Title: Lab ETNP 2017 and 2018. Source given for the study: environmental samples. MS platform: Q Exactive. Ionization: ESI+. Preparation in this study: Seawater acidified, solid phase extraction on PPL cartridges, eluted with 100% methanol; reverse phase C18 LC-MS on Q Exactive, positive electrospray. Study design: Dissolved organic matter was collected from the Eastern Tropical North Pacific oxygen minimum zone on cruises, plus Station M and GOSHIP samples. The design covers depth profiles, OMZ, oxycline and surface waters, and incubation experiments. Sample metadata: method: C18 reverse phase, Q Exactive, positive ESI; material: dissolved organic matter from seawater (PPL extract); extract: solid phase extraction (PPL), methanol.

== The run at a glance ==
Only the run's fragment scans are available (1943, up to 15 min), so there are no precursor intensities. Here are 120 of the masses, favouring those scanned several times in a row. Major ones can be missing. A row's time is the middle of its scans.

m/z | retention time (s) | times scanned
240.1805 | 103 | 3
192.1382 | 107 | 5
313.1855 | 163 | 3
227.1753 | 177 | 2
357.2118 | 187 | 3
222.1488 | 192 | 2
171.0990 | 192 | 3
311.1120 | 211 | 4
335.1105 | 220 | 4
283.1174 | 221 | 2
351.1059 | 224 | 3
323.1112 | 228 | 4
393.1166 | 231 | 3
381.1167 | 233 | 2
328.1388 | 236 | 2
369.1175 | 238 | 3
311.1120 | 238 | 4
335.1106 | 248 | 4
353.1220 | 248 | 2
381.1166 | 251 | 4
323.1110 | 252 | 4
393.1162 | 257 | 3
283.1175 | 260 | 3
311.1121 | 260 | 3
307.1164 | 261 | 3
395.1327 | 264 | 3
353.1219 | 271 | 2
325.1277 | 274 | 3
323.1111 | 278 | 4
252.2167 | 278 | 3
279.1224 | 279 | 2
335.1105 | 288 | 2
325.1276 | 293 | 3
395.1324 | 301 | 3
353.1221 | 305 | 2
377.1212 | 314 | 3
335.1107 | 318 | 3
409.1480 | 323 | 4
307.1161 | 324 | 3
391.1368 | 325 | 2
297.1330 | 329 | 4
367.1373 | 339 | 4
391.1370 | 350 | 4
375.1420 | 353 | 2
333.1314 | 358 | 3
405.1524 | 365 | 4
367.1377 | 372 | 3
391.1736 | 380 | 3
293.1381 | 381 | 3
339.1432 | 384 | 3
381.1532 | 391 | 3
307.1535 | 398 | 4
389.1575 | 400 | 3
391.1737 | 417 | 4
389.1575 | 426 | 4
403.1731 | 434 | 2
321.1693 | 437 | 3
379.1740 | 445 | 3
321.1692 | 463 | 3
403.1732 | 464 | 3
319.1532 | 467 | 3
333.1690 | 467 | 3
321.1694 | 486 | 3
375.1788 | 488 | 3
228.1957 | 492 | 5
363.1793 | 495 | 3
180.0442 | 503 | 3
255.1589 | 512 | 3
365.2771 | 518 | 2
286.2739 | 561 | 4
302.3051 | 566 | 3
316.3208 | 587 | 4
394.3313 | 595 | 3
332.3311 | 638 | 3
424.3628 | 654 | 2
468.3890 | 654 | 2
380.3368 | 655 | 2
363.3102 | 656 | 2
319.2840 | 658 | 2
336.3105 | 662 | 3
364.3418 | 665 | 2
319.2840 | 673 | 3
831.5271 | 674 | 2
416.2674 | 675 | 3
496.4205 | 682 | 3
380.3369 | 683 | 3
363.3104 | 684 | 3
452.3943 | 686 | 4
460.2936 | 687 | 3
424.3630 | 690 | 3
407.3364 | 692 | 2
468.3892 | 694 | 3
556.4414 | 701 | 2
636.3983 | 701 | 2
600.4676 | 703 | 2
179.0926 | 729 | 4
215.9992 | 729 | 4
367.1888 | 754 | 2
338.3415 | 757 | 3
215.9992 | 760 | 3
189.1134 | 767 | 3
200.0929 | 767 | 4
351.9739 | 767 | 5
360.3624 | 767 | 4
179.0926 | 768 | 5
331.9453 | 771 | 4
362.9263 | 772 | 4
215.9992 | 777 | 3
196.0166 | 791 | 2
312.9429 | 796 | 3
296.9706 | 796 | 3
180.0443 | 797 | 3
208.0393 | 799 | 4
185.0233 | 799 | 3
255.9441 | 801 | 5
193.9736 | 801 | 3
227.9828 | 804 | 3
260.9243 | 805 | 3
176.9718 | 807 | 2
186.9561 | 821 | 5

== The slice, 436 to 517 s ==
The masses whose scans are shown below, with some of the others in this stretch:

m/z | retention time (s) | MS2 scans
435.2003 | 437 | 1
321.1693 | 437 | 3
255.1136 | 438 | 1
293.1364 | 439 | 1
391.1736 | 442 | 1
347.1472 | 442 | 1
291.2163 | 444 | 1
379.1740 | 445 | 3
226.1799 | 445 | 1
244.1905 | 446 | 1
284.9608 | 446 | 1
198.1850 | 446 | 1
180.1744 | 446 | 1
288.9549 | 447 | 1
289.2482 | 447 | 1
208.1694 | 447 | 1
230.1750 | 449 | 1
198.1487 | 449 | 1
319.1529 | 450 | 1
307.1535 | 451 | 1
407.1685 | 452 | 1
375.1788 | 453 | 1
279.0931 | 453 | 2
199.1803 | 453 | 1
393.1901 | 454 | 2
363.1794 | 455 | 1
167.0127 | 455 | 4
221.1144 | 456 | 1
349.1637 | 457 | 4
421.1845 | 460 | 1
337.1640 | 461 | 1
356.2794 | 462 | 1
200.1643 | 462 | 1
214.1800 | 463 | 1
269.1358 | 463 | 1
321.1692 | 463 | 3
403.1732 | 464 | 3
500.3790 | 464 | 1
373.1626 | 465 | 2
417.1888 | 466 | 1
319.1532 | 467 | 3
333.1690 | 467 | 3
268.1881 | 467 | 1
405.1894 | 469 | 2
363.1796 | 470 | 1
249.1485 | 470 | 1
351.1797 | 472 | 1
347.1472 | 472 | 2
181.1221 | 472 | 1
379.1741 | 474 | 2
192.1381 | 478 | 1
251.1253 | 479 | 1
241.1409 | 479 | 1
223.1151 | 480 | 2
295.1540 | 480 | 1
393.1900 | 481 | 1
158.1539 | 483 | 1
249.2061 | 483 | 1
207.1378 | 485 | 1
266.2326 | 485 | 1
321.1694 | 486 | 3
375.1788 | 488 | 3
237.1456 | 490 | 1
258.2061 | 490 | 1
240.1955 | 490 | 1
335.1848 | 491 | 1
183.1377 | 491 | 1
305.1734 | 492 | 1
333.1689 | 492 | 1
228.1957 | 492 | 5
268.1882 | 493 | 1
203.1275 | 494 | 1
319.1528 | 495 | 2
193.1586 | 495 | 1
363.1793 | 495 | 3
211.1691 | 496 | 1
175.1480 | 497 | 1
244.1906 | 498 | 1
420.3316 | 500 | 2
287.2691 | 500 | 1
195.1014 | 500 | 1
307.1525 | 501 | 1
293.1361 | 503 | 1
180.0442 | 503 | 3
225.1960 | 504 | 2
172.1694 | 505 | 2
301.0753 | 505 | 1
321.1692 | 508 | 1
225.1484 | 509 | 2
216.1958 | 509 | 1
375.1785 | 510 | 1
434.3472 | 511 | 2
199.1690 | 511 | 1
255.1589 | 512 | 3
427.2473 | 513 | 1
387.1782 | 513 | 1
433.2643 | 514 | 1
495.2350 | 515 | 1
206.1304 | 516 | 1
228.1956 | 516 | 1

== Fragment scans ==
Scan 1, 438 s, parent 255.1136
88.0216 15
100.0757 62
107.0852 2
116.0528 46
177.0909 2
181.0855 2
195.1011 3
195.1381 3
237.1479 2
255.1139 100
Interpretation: Tentative composition C10H20N2NaO2S+. Another ion of the same compound would help confirm this.
Fragment ions: m/z 88.0216 C3H6NS+; m/z 100.0757 C5H10NO+; m/z 116.0528 C5H10NS+; m/z 255.1139 precursor

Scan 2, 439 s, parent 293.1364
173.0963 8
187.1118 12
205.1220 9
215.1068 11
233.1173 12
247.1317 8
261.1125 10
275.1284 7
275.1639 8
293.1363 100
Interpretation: Precursor loses CH2O2 to 247.1317. No confident formula. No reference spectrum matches.

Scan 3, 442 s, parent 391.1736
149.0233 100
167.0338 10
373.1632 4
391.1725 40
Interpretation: Tentative composition C21H27O7+. A better scan would help confirm this.
Fragment ions: m/z 149.0233 C8H5O3+; m/z 167.0338 C8H7O4+; m/z 391.1725 precursor
Structure candidates for C21H26O7 [M+H]+, most likely first: Salvinorin B, COC(=O)C1CC(O)C(=O)C2C1(C)CCC1C(=O)OC(c3ccoc3)CC12C (0.41); not listed (0.59)

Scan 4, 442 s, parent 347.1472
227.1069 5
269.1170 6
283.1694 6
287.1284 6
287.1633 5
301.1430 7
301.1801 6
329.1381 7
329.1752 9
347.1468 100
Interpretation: Precursor loses CH2O2 to 301.1430. No confident formula. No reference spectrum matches.

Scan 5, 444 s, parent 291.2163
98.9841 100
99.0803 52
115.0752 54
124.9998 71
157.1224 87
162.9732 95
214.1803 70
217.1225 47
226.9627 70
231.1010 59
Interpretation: Tentative composition C15H31O5+. A better scan would help confirm this. Some main peaks are unassigned, so the spectrum may be mixed.

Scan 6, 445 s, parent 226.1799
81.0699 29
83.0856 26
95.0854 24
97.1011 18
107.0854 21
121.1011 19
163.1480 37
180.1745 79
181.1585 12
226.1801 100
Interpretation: Level 3: related to the [M+H-H2O]+ ion of Brassylic acid, O=C(O)CCCCCCCCCCCC(=O)O, with +HN -O (-0.9840 Da). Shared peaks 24, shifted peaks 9. That gives C13H24NO2+. Likely change: O replaced by NH (such as acid to amide). The scaffold is a hypothesis.
Fragment ions: m/z 81.0699 C6H9+; m/z 83.0856 C6H11+; m/z 95.0854 C7H11+; m/z 97.1011 C7H13+; m/z 107.0854 C8H11+; m/z 121.1011 C9H13+; m/z 163.1480 C12H19+ (CH5NO2 lost); m/z 180.1745 C12H22N+ (CH2O2 lost); m/z 181.1585 C12H21O+ (CH3NO lost); m/z 226.1801 precursor

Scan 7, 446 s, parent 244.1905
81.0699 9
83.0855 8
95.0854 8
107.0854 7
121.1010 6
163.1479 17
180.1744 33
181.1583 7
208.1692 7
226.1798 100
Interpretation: C13H26NO3+; most likely C13H25NO3 as [M+H]+. No structure assigned.
Fragment ions: m/z 81.0699 C6H9+; m/z 83.0855 C6H11+; m/z 95.0854 C7H11+; m/z 107.0854 C8H11+; m/z 121.1010 C9H13+; m/z 163.1479 C12H19+; m/z 180.1744 C12H22N+ (CH2O2 + H2O lost); m/z 181.1583 C12H21O+ (CH5NO2 lost); m/z 208.1692 C13H22NO+ (2 H2O lost); m/z 226.1798 C13H24NO2+ (H2O lost)
Structure candidates for C13H25NO3 [M+H]+, most likely first: 13-amino-13-oxotridecanoic acid, NC(=O)CCCCCCCCCCCC(=O)O (in silico) (0.21); not listed (0.79)

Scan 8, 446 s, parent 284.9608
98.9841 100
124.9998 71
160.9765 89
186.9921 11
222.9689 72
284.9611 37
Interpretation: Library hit: Tris(2-chloroethyl) phosphate; C6H12Cl3O4P; [M+H]+; O=P(OCCCl)(OCCCl)OCCCl.

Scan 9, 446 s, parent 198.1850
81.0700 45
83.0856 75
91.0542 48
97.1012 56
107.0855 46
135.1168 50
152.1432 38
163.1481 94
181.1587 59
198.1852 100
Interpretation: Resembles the [M+H-H2O]+ spectrum of 3-hydroxylauric acid (CCCCCCCCCC(O)CC(=O)O, m/z 199.1693); the precursor differs by +HN -O. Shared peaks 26, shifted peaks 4. Ion formula C12H24NO+. Likely change: O replaced by NH (such as acid to amide). Treat the relationship as a lead only.
Fragment ions: m/z 81.0700 C6H9+; m/z 83.0856 C6H11+; m/z 97.1012 C7H13+; m/z 107.0855 C8H11+; m/z 135.1168 C10H15+; m/z 163.1481 C12H19+ (H2O + NH3 lost); m/z 181.1587 C12H21O+ (NH3 lost); m/z 198.1852 precursor

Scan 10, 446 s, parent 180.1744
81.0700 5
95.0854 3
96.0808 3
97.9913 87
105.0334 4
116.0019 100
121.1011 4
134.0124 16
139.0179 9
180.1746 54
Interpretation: The ion is C12H22N+. A better scan would help confirm this. Some main peaks are unassigned, so the spectrum may be mixed.

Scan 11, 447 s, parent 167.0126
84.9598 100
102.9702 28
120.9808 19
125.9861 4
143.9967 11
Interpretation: Likely inorganic or metal-containing ion.

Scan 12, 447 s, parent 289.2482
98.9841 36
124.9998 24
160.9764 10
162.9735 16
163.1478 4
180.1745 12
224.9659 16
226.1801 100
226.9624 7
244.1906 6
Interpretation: Tentative composition C15H33N2O3+. Another ion of the same compound would help confirm this.
Fragment ions: m/z 163.1478 C12H19+; m/z 180.1745 C12H22N+; m/z 226.1801 C13H24NO2+; m/z 244.1906 C13H26NO3+ (C2H7N lost)

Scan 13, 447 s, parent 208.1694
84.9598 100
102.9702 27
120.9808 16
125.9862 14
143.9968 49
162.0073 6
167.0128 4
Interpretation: Tentative composition C13H22NO+. A better scan would help confirm this. Some main peaks are unassigned, so the spectrum may be mixed.

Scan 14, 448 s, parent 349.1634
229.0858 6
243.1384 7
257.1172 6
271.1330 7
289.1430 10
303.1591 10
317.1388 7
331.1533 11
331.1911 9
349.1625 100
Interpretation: The ion is C19H25O6+. A better scan would help confirm this.
Fragment ions: m/z 229.0858 C14H13O3+; m/z 243.1384 C16H19O2+; m/z 257.1172 C16H17O3+ (C3H8O3 lost); m/z 271.1330 C17H19O3+ (C2H6O3 lost); m/z 289.1430 C17H21O4+ (C2H4O2 lost); m/z 303.1591 C18H23O4+ (CH2O2 lost); m/z 317.1388 C18H21O5+ (CH4O lost); m/z 331.1533 C19H23O5+ (H2O lost); m/z 349.1625 precursor

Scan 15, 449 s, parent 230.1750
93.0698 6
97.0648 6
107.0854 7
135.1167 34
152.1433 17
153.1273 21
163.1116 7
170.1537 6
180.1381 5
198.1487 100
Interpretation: C12H24NO3+; most likely C12H23NO3 as [M+H]+. No structure assigned.
Fragment ions: m/z 93.0698 C7H9+; m/z 97.0648 C6H9O+; m/z 107.0854 C8H11+; m/z 135.1167 C10H15+; m/z 152.1433 C10H18N+ (C2H6O3 lost); m/z 153.1273 C10H17O+ (C2H7NO2 lost); m/z 163.1116 C11H15O+; m/z 170.1537 C10H20NO+ (C2H4O2 lost); m/z 180.1381 C11H18NO+; m/z 198.1487 C11H20NO2+ (CH4O lost)

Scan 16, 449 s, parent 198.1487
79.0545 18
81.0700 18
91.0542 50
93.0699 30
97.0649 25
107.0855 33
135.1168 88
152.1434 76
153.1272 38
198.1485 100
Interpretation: The ion is C11H20NO2+.
Fragment ions: m/z 79.0545 C6H7+; m/z 81.0700 C6H9+; m/z 91.0542 C7H7+; m/z 93.0699 C7H9+; m/z 97.0649 C6H9O+; m/z 107.0855 C8H11+ (C3H9NO2 lost); m/z 135.1168 C10H15+ (CH5NO2 lost); m/z 152.1434 C10H18N+ (CH2O2 lost); m/z 153.1272 C10H17O+ (CH3NO lost); m/z 198.1485 precursor

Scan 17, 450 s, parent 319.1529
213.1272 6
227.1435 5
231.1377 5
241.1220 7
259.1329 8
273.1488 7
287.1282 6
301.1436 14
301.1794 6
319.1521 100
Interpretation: The ion is C18H23O5+.
Fragment ions: m/z 213.1272 C15H17O+; m/z 227.1435 C16H19O+ (C2H4O4 lost); m/z 231.1377 C15H19O2+ (C3H4O3 lost); m/z 241.1220 C16H17O2+ (C2H6O3 lost); m/z 259.1329 C16H19O3+ (C2H4O2 lost); m/z 273.1488 C17H21O3+ (CH2O2 lost); m/z 287.1282 C17H19O4+ (CH4O lost); m/z 301.1436 C18H21O4+ (H2O lost); m/z 319.1521 precursor

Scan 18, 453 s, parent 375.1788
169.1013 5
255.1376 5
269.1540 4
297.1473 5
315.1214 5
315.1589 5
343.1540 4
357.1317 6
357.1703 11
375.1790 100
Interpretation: The ion is C21H27O6+. A better scan would help confirm this.
Fragment ions: m/z 169.1013 C13H13+; m/z 255.1376 C17H19O2+; m/z 269.1540 C18H21O2+; m/z 315.1589 C19H23O4+ (C2H4O2 lost); m/z 343.1540 C20H23O5+ (CH4O lost); m/z 357.1703 C21H25O5+ (H2O lost); m/z 375.1790 precursor
Structure candidates for C21H26O6 [M+H]+, most likely first: COC1=C(C)C2=CC(=O)OC3CC4C(C)CC(O)C(=O)C4(C)C(C1=O)C23C (0.10); COC1=C(C)C2CC(=O)OC3CC4C5CC5C(O)C(=O)C4(C)C(C1=O)C32C (0.03); not listed (0.87)

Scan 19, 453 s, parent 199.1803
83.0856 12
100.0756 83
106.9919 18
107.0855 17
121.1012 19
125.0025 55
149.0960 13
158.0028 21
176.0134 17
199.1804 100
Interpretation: C11H23N2O+; most likely C11H22N2O as [M+H]+. No structure assigned.

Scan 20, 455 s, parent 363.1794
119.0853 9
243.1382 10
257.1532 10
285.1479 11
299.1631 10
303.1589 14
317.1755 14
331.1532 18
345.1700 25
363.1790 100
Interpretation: C20H27O6+; most likely C20H26O6 as [M+H]+. No structure assigned.
Fragment ions: m/z 119.0853 C9H11+; m/z 243.1382 C16H19O2+; m/z 257.1532 C17H21O2+; m/z 285.1479 C18H21O3+ (C2H6O3 lost); m/z 303.1589 C18H23O4+ (C2H4O2 lost); m/z 317.1755 C19H25O4+ (CH2O2 lost); m/z 331.1532 C19H23O5+ (CH4O lost); m/z 345.1700 C20H25O5+ (H2O lost); m/z 363.1790 precursor

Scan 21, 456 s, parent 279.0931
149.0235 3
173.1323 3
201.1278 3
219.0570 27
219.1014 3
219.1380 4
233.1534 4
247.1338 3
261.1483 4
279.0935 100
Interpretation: The ion is C18H16OP+.

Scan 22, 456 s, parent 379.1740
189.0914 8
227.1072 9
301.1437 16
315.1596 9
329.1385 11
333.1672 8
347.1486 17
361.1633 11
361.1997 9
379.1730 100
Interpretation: C20H27O7+; most likely C20H26O7 as [M+H]+. No structure assigned.
Fragment ions: m/z 189.0914 C12H13O2+; m/z 227.1072 C15H15O2+; m/z 301.1437 C18H21O4+ (C2H6O3 lost); m/z 315.1596 C19H23O4+ (CH2O2 + H2O lost); m/z 329.1385 C19H21O5+; m/z 347.1486 C19H23O6+ (CH4O lost); m/z 379.1730 precursor

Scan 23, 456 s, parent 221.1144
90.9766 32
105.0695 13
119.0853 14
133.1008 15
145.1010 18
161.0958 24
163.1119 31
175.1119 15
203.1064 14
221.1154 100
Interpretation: C11H18NaO3+; most likely C11H18O3 as [M+Na]+. No structure assigned.
Fragment ions: m/z 105.0695 C8H9+; m/z 119.0853 C9H11+; m/z 133.1008 C10H13+; m/z 145.1010 C11H13+; m/z 161.0958 C11H13O+; m/z 163.1119 C11H15O+; m/z 221.1154 precursor

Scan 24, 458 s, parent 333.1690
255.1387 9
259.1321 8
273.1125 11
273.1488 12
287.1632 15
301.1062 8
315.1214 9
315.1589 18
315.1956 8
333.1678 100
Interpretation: The ion is C19H25O5+.
Fragment ions: m/z 255.1387 C17H19O2+ (C2H6O3 lost); m/z 259.1321 C16H19O3+ (C3H6O2 lost); m/z 273.1125 C16H17O4+ (C3H8O lost); m/z 273.1488 C17H21O3+ (C2H4O2 lost); m/z 287.1632 C18H23O3+ (CH2O2 lost); m/z 315.1589 C19H23O4+ (H2O lost); m/z 333.1678 precursor

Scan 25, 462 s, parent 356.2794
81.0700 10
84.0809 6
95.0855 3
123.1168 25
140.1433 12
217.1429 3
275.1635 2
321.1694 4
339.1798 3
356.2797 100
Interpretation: C20H38NO4+; most likely C20H37NO4 as [M+H]+. No structure assigned. Likely class: Fatty Acyls.
Fragment ions: m/z 81.0700 C6H9+; m/z 84.0809 C5H10N+; m/z 95.0855 C7H11+; m/z 123.1168 C9H15+; m/z 140.1433 C9H18N+; m/z 217.1429 C11H21O4+; m/z 356.2797 precursor

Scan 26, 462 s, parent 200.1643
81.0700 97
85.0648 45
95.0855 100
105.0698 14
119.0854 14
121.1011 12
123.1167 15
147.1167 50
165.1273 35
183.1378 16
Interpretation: The ion is C11H22NO2+.
Fragment ions: m/z 81.0700 C6H9+; m/z 85.0648 C5H9O+; m/z 95.0855 C7H11+; m/z 105.0698 C8H9+; m/z 119.0854 C9H11+; m/z 121.1011 C9H13+; m/z 123.1167 C9H15+ (C2H7NO2 lost); m/z 147.1167 C11H15+ (2 H2O + NH3 lost); m/z 165.1273 C11H17O+ (H2O + NH3 lost); m/z 183.1378 C11H19O2+ (NH3 lost)

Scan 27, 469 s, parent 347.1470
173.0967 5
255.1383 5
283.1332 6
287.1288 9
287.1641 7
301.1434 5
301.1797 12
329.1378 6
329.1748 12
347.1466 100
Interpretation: Precursor loses H2O to 329.1378. No confident formula. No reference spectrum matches.

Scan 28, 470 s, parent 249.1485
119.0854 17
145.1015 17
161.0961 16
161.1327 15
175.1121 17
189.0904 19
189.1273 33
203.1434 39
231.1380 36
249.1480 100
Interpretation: C15H21O3+; most likely C15H20O3 as [M+H]+. No structure assigned.
Fragment ions: m/z 119.0854 C9H11+; m/z 145.1015 C11H13+; m/z 161.0961 C11H13O+ (C4H8O2 lost); m/z 161.1327 C12H17+ (C3H4O3 lost); m/z 175.1121 C12H15O+ (C3H6O2 lost); m/z 189.0904 C12H13O2+ (C3H8O lost); m/z 189.1273 C13H17O+ (C2H4O2 lost); m/z 203.1434 C14H19O+ (CH2O2 lost); m/z 231.1380 C15H19O2+ (H2O lost); m/z 249.1480 precursor

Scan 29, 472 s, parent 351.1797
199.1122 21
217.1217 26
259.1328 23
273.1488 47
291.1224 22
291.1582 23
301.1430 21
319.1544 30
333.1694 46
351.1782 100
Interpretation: C19H27O6+; most likely C19H26O6 as [M+H]+. No structure assigned.
Fragment ions: m/z 199.1122 C14H15O+; m/z 217.1217 C14H17O2+; m/z 259.1328 C16H19O3+ (C3H8O3 lost); m/z 273.1488 C17H21O3+ (C2H6O3 lost); m/z 291.1224 C16H19O5+ (C3H8O lost); m/z 291.1582 C17H23O4+ (C2H4O2 lost); m/z 301.1430 C18H21O4+; m/z 319.1544 C18H23O5+ (CH4O lost); m/z 333.1694 C19H25O5+ (H2O lost); m/z 351.1782 precursor

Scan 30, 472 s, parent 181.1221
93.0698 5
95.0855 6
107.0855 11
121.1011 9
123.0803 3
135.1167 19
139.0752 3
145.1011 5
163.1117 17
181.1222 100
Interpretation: [M+H]+ of Dihydroactinidiolide (C11H16O2); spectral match. C1(=O)C=C2C(C)(C)CCCC2(C)O1 Stereochemistry is not determined.
Fragment ions: m/z 93.0698 C7H9+ (C4H8O2 lost); m/z 95.0855 C7H11+ (C4H6O2 lost); m/z 107.0855 C8H11+ (C3H6O2 lost); m/z 121.1011 C9H13+ (C2H4O2 lost); m/z 123.0803 C8H11O+ (C3H6O lost); m/z 135.1167 C10H15+ (CH2O2 lost); m/z 139.0752 C8H11O2+ (C3H6 lost); m/z 145.1011 C11H13+ (2 H2O lost); m/z 163.1117 C11H15O+ (H2O lost); m/z 181.1222 precursor

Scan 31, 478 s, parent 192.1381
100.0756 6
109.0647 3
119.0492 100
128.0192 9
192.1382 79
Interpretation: The ion is C12H18NO+. Likely class: Benzene and substituted derivatives.
Fragment ions: m/z 100.0756 C5H10NO+ (C7H8 lost); m/z 119.0492 C8H7O+ (C4H11N lost); m/z 192.1382 precursor

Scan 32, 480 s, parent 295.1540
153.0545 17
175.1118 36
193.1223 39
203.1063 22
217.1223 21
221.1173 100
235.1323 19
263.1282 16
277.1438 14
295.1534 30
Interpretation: The ion is C16H23O5+.
Fragment ions: m/z 153.0545 C8H9O3+; m/z 175.1118 C12H15O+; m/z 193.1223 C12H17O2+; m/z 203.1063 C13H15O2+ (C3H8O3 lost); m/z 217.1223 C14H17O2+ (C2H6O3 lost); m/z 221.1173 C13H17O3+ (C3H6O2 lost); m/z 235.1323 C14H19O3+ (C2H4O2 lost); m/z 263.1282 C15H19O4+ (CH4O lost); m/z 277.1438 C16H21O4+ (H2O lost); m/z 295.1534 precursor

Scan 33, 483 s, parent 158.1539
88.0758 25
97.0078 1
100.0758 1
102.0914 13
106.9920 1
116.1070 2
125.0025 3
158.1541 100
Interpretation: C9H20NO+; most likely C9H19NO as [M+H]+. No structure assigned.
Fragment ions: m/z 88.0758 C4H10NO+ (C5H10 lost); m/z 102.0914 C5H12NO+ (C4H8 lost); m/z 116.1070 C6H14NO+ (C3H6 lost); m/z 158.1541 precursor

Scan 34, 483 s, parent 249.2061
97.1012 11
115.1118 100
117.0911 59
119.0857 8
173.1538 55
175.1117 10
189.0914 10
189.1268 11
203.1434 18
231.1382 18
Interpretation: C13H29O4+; most likely C13H28O4 as [M+H]+. No structure assigned. Likely class: Organooxygen compounds.
Fragment ions: m/z 97.1012 C7H13+; m/z 115.1118 C7H15O+; m/z 117.0911 C6H13O2+; m/z 119.0857 C9H11+; m/z 173.1538 C10H21O2+ (C3H8O2 lost)

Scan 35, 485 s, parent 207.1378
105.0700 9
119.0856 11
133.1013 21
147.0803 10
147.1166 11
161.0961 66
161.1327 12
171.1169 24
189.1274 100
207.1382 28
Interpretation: C13H19O2+; most likely C13H18O2 as [M+H]+. No structure assigned.
Fragment ions: m/z 105.0700 C8H9+; m/z 119.0856 C9H11+ (C4H8O2 lost); m/z 133.1013 C10H13+ (C3H6O2 lost); m/z 147.0803 C10H11O+ (C3H8O lost); m/z 147.1166 C11H15+ (C2H4O2 lost); m/z 161.0961 C11H13O+ (C2H6O lost); m/z 161.1327 C12H17+ (CH2O2 lost); m/z 171.1169 C13H15+ (2 H2O lost); m/z 189.1274 C13H17O+ (H2O lost); m/z 207.1382 precursor

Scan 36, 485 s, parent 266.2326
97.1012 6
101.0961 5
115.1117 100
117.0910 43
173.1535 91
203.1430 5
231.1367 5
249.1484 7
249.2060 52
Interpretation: Appears at about the same time as scan 34, and together they fit one molecule, C13H28O4, as [M+H]+ there and [M+NH4]+ here. [M+NH4]+ of C13H28O4, probably Tri(propylene glycol) butyl ether, CCCCOCC(C)OCC(C)OCC(C)O.
Fragment ions: m/z 97.1012 C7H13+; m/z 101.0961 C6H13O+; m/z 115.1117 C7H15O+; m/z 117.0910 C6H13O2+; m/z 173.1535 C10H21O2+; m/z 249.2060 C13H29O4+ (NH3 lost)
Structure candidates for C13H28O4 [M+NH4]+, most likely first: Tri(propylene glycol) butyl ether, CCCCOCC(C)OCC(C)OCC(C)O (0.71); 3-[3-(3-butoxypropoxy)propoxy]propan-1-ol, CCCCOCCCOCCCOCCCO (0.08); not listed (0.21)

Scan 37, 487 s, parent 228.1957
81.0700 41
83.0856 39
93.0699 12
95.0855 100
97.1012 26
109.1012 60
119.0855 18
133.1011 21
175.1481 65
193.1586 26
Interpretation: The ion is C13H26NO2+. Likely class: Fatty Acyls.
Fragment ions: m/z 81.0700 C6H9+; m/z 83.0856 C6H11+; m/z 93.0699 C7H9+; m/z 95.0855 C7H11+; m/z 97.1012 C7H13+; m/z 109.1012 C8H13+; m/z 119.0855 C9H11+; m/z 133.1011 C10H13+; m/z 175.1481 C13H19+ (2 H2O + NH3 lost); m/z 193.1586 C13H21O+ (H2O + NH3 lost)

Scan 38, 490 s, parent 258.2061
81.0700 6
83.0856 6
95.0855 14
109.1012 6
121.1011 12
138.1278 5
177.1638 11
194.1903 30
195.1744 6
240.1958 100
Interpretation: C14H28NO3+; most likely C14H27NO3 as [M+H]+. No structure assigned.
Fragment ions: m/z 81.0700 C6H9+; m/z 83.0856 C6H11+; m/z 95.0855 C7H11+; m/z 109.1012 C8H13+; m/z 121.1011 C9H13+; m/z 138.1278 C9H16N+; m/z 177.1638 C13H21+; m/z 194.1903 C13H24N+ (CH2O2 + H2O lost); m/z 195.1744 C13H23O+ (CH5NO2 lost); m/z 240.1958 C14H26NO2+ (H2O lost)
Structure candidates for C14H27NO3 [M+H]+, most likely first: 14-amino-14-oxotetradecanoic acid, NC(=O)CCCCCCCCCCCCC(=O)O (in silico) (0.12); 14-amino-7-oxotetradecanoic acid, NCCCCCCCC(=O)CCCCCC(=O)O (0.06); not listed (0.82)

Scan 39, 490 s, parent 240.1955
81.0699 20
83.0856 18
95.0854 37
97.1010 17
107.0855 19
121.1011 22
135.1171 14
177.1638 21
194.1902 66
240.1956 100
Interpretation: Appears at about the same time as scan 38, and together they fit one molecule, C14H27NO3, as [M+H]+ there and [M+H-H2O]+ here. That would make the ion C14H26NO2+.
Fragment ions: m/z 81.0699 C6H9+; m/z 83.0856 C6H11+; m/z 95.0854 C7H11+; m/z 97.1010 C7H13+; m/z 107.0855 C8H11+; m/z 121.1011 C9H13+; m/z 135.1171 C10H15+; m/z 177.1638 C13H21+ (CH5NO2 lost); m/z 194.1902 C13H24N+ (CH2O2 lost); m/z 240.1956 precursor

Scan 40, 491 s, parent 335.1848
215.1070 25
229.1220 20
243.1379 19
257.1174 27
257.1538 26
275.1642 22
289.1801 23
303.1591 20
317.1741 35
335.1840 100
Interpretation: The ion is C19H27O5+.
Fragment ions: m/z 215.1070 C14H15O2+; m/z 229.1220 C15H17O2+; m/z 243.1379 C16H19O2+ (C3H8O3 lost); m/z 257.1174 C16H17O3+; m/z 257.1538 C17H21O2+ (C2H6O3 lost); m/z 275.1642 C17H23O3+ (C2H4O2 lost); m/z 289.1801 C18H25O3+ (CH2O2 lost); m/z 303.1591 C18H23O4+ (CH4O lost); m/z 317.1741 C19H25O4+ (H2O lost); m/z 335.1840 precursor

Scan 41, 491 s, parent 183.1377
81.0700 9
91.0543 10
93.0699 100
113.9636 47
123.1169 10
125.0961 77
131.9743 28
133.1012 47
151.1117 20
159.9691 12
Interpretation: The ion is C11H19O2+.
Fragment ions: m/z 81.0700 C6H9+; m/z 91.0543 C7H7+; m/z 93.0699 C7H9+ (C4H10O2 lost); m/z 123.1169 C9H15+ (C2H4O2 lost); m/z 125.0961 C8H13O+ (C3H6O lost); m/z 133.1012 C10H13+; m/z 151.1117 C10H15O+ (CH4O lost)

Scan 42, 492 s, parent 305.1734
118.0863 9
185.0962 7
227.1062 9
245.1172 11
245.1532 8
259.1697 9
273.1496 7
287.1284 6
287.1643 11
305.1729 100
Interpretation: The ion is C18H25O4+.
Fragment ions: m/z 185.0962 C13H13O+; m/z 227.1062 C15H15O2+; m/z 245.1172 C15H17O3+ (C3H8O lost); m/z 245.1532 C16H21O2+ (C2H4O2 lost); m/z 259.1697 C17H23O2+ (CH2O2 lost); m/z 287.1643 C18H23O3+ (H2O lost); m/z 305.1729 precursor

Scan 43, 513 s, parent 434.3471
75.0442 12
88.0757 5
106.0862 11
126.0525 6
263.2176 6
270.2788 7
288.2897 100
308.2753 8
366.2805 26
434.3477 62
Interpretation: The ion is C23H48NO6+.
Fragment ions: m/z 75.0442 C3H7O2+; m/z 88.0757 C4H10NO+; m/z 106.0862 C4H12NO2+; m/z 270.2788 C17H36NO+; m/z 288.2897 C17H38NO2+; m/z 434.3477 precursor

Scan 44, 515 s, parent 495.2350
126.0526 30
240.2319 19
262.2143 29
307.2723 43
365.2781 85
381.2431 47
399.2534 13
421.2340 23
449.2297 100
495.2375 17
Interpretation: Precursor loses CH2O2 to 449.2297, C2H2O3 to 421.2340. No confident formula. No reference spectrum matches.

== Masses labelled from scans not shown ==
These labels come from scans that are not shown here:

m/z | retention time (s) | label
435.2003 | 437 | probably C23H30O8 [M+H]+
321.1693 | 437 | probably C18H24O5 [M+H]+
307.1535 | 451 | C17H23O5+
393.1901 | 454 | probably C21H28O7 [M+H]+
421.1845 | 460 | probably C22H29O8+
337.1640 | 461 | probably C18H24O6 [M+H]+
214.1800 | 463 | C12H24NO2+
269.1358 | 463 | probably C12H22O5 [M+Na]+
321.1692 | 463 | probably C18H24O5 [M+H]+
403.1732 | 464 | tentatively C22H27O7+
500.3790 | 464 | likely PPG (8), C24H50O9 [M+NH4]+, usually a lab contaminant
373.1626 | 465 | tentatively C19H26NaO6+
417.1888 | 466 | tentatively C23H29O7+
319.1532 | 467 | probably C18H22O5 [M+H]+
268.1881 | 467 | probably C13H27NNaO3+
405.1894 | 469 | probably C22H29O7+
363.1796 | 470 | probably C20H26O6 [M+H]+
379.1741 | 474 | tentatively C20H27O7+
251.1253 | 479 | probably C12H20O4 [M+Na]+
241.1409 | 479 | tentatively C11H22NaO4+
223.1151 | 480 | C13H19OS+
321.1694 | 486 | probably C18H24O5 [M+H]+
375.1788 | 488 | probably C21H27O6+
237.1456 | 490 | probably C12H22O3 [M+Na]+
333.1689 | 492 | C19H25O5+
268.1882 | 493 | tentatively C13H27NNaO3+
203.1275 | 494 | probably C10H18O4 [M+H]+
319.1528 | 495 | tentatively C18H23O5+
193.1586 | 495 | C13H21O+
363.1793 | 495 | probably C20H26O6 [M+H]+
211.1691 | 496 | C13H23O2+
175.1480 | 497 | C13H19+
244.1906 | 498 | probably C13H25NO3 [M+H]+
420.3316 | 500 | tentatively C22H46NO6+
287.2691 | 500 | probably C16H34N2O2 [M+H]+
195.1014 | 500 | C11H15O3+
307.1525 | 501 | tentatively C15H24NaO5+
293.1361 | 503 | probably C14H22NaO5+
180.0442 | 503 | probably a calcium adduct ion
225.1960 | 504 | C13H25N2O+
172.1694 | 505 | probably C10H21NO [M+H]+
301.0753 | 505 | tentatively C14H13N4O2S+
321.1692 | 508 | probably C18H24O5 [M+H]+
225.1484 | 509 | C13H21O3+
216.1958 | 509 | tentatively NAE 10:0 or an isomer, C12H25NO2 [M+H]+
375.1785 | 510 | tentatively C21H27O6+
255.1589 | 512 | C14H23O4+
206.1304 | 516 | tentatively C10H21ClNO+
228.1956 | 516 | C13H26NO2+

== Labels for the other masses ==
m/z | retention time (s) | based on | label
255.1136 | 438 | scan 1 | tentatively C10H20N2NaO2S+
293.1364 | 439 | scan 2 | unassigned
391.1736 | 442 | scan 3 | tentatively C21H27O7+
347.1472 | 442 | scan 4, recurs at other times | unassigned (perhaps background, or a peak's tail)
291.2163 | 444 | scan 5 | tentatively C15H31O5+ (the spectrum may be mixed)
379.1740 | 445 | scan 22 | probably C20H26O7 [M+H]+
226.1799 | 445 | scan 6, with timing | probably [M+H-H2O]+ of the molecule that gives 244.1905 (C13H25NO3)
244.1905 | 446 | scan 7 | probably C13H25NO3 [M+H]+
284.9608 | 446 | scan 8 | putatively Tris(2-chloroethyl) phosphate, C6H12Cl3O4P [M+H]+, usually a lab contaminant
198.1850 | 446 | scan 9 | C12H24NO+
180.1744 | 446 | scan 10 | probably C12H22N+ (the spectrum may be mixed)
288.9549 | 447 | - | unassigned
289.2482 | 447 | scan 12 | tentatively C15H33N2O3+
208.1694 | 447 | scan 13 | tentatively C13H22NO+ (the spectrum may be mixed)
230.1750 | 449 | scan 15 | probably C12H23NO3 [M+H]+
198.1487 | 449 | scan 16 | C11H20NO2+
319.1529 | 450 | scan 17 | C18H23O5+
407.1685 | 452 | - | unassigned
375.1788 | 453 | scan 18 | probably C21H27O6+
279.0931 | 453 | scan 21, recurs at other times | probably C18H16OP+ (perhaps background, or a peak's tail)
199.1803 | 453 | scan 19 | probably C11H22N2O [M+H]+
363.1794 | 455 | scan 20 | probably C20H26O6 [M+H]+
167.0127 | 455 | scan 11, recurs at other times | probably an inorganic or metal-containing ion (perhaps background, or a peak's tail)
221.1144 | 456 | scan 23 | probably C11H18O3 [M+Na]+
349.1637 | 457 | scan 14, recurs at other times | probably C19H25O6+ (perhaps background, or a peak's tail)
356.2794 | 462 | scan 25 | probably C20H37NO4 [M+H]+
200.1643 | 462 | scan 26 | C11H22NO2+
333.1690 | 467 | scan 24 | C19H25O5+
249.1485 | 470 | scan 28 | probably C15H20O3 [M+H]+
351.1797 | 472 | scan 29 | probably C19H26O6 [M+H]+
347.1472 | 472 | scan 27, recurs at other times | unassigned (perhaps background, or a peak's tail)
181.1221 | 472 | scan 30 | putatively Dihydroactinidiolide, C11H16O2 [M+H]+
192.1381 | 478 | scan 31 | C12H18NO+
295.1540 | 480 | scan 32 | C16H23O5+
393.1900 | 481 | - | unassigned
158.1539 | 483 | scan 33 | probably C9H19NO [M+H]+
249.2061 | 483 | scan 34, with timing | probably [M+H]+ of the molecule that gives 266.2326 (likely Tri(propylene glycol) butyl ether), usually a lab contaminant
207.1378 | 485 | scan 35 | probably C13H18O2 [M+H]+
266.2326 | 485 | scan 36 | likely Tri(propylene glycol) butyl ether, C13H28O4 [M+NH4]+, usually a lab contaminant
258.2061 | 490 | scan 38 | probably C14H27NO3 [M+H]+
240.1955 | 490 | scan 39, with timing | probably [M+H-H2O]+ of the molecule that gives 258.2061 (C14H27NO3)
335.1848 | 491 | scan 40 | C19H27O5+
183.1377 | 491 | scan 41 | C11H19O2+
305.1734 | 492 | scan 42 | C18H25O4+
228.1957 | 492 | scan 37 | C13H26NO2+
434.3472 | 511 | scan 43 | C23H48NO6+
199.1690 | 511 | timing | probably [M+H-NH3]+ of the molecule that gives 216.1958 (tentatively NAE 10:0 or an isomer)
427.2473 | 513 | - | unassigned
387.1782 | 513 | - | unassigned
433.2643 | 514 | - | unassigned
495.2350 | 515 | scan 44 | unassigned

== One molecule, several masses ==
- At 446 s, 2 masses probably come from one molecule, C13H25NO3: 244.1905 [M+H]+ and 226.1799 [M+H-H2O]+.
- At 485 s, 2 masses probably come from one molecule, likely Tri(propylene glycol) butyl ether (C13H28O4), usually a lab contaminant: 266.2326 [M+NH4]+ and 249.2061 [M+H]+.
- At 490 s, 2 masses probably come from one molecule, C14H27NO3: 258.2061 [M+H]+ and 240.1955 [M+H-H2O]+.
- At 509 s, 2 masses probably come from one molecule, tentatively NAE 10:0 or an isomer (C12H25NO2): 216.1958 [M+H]+ and 199.1690 [M+H-NH3]+.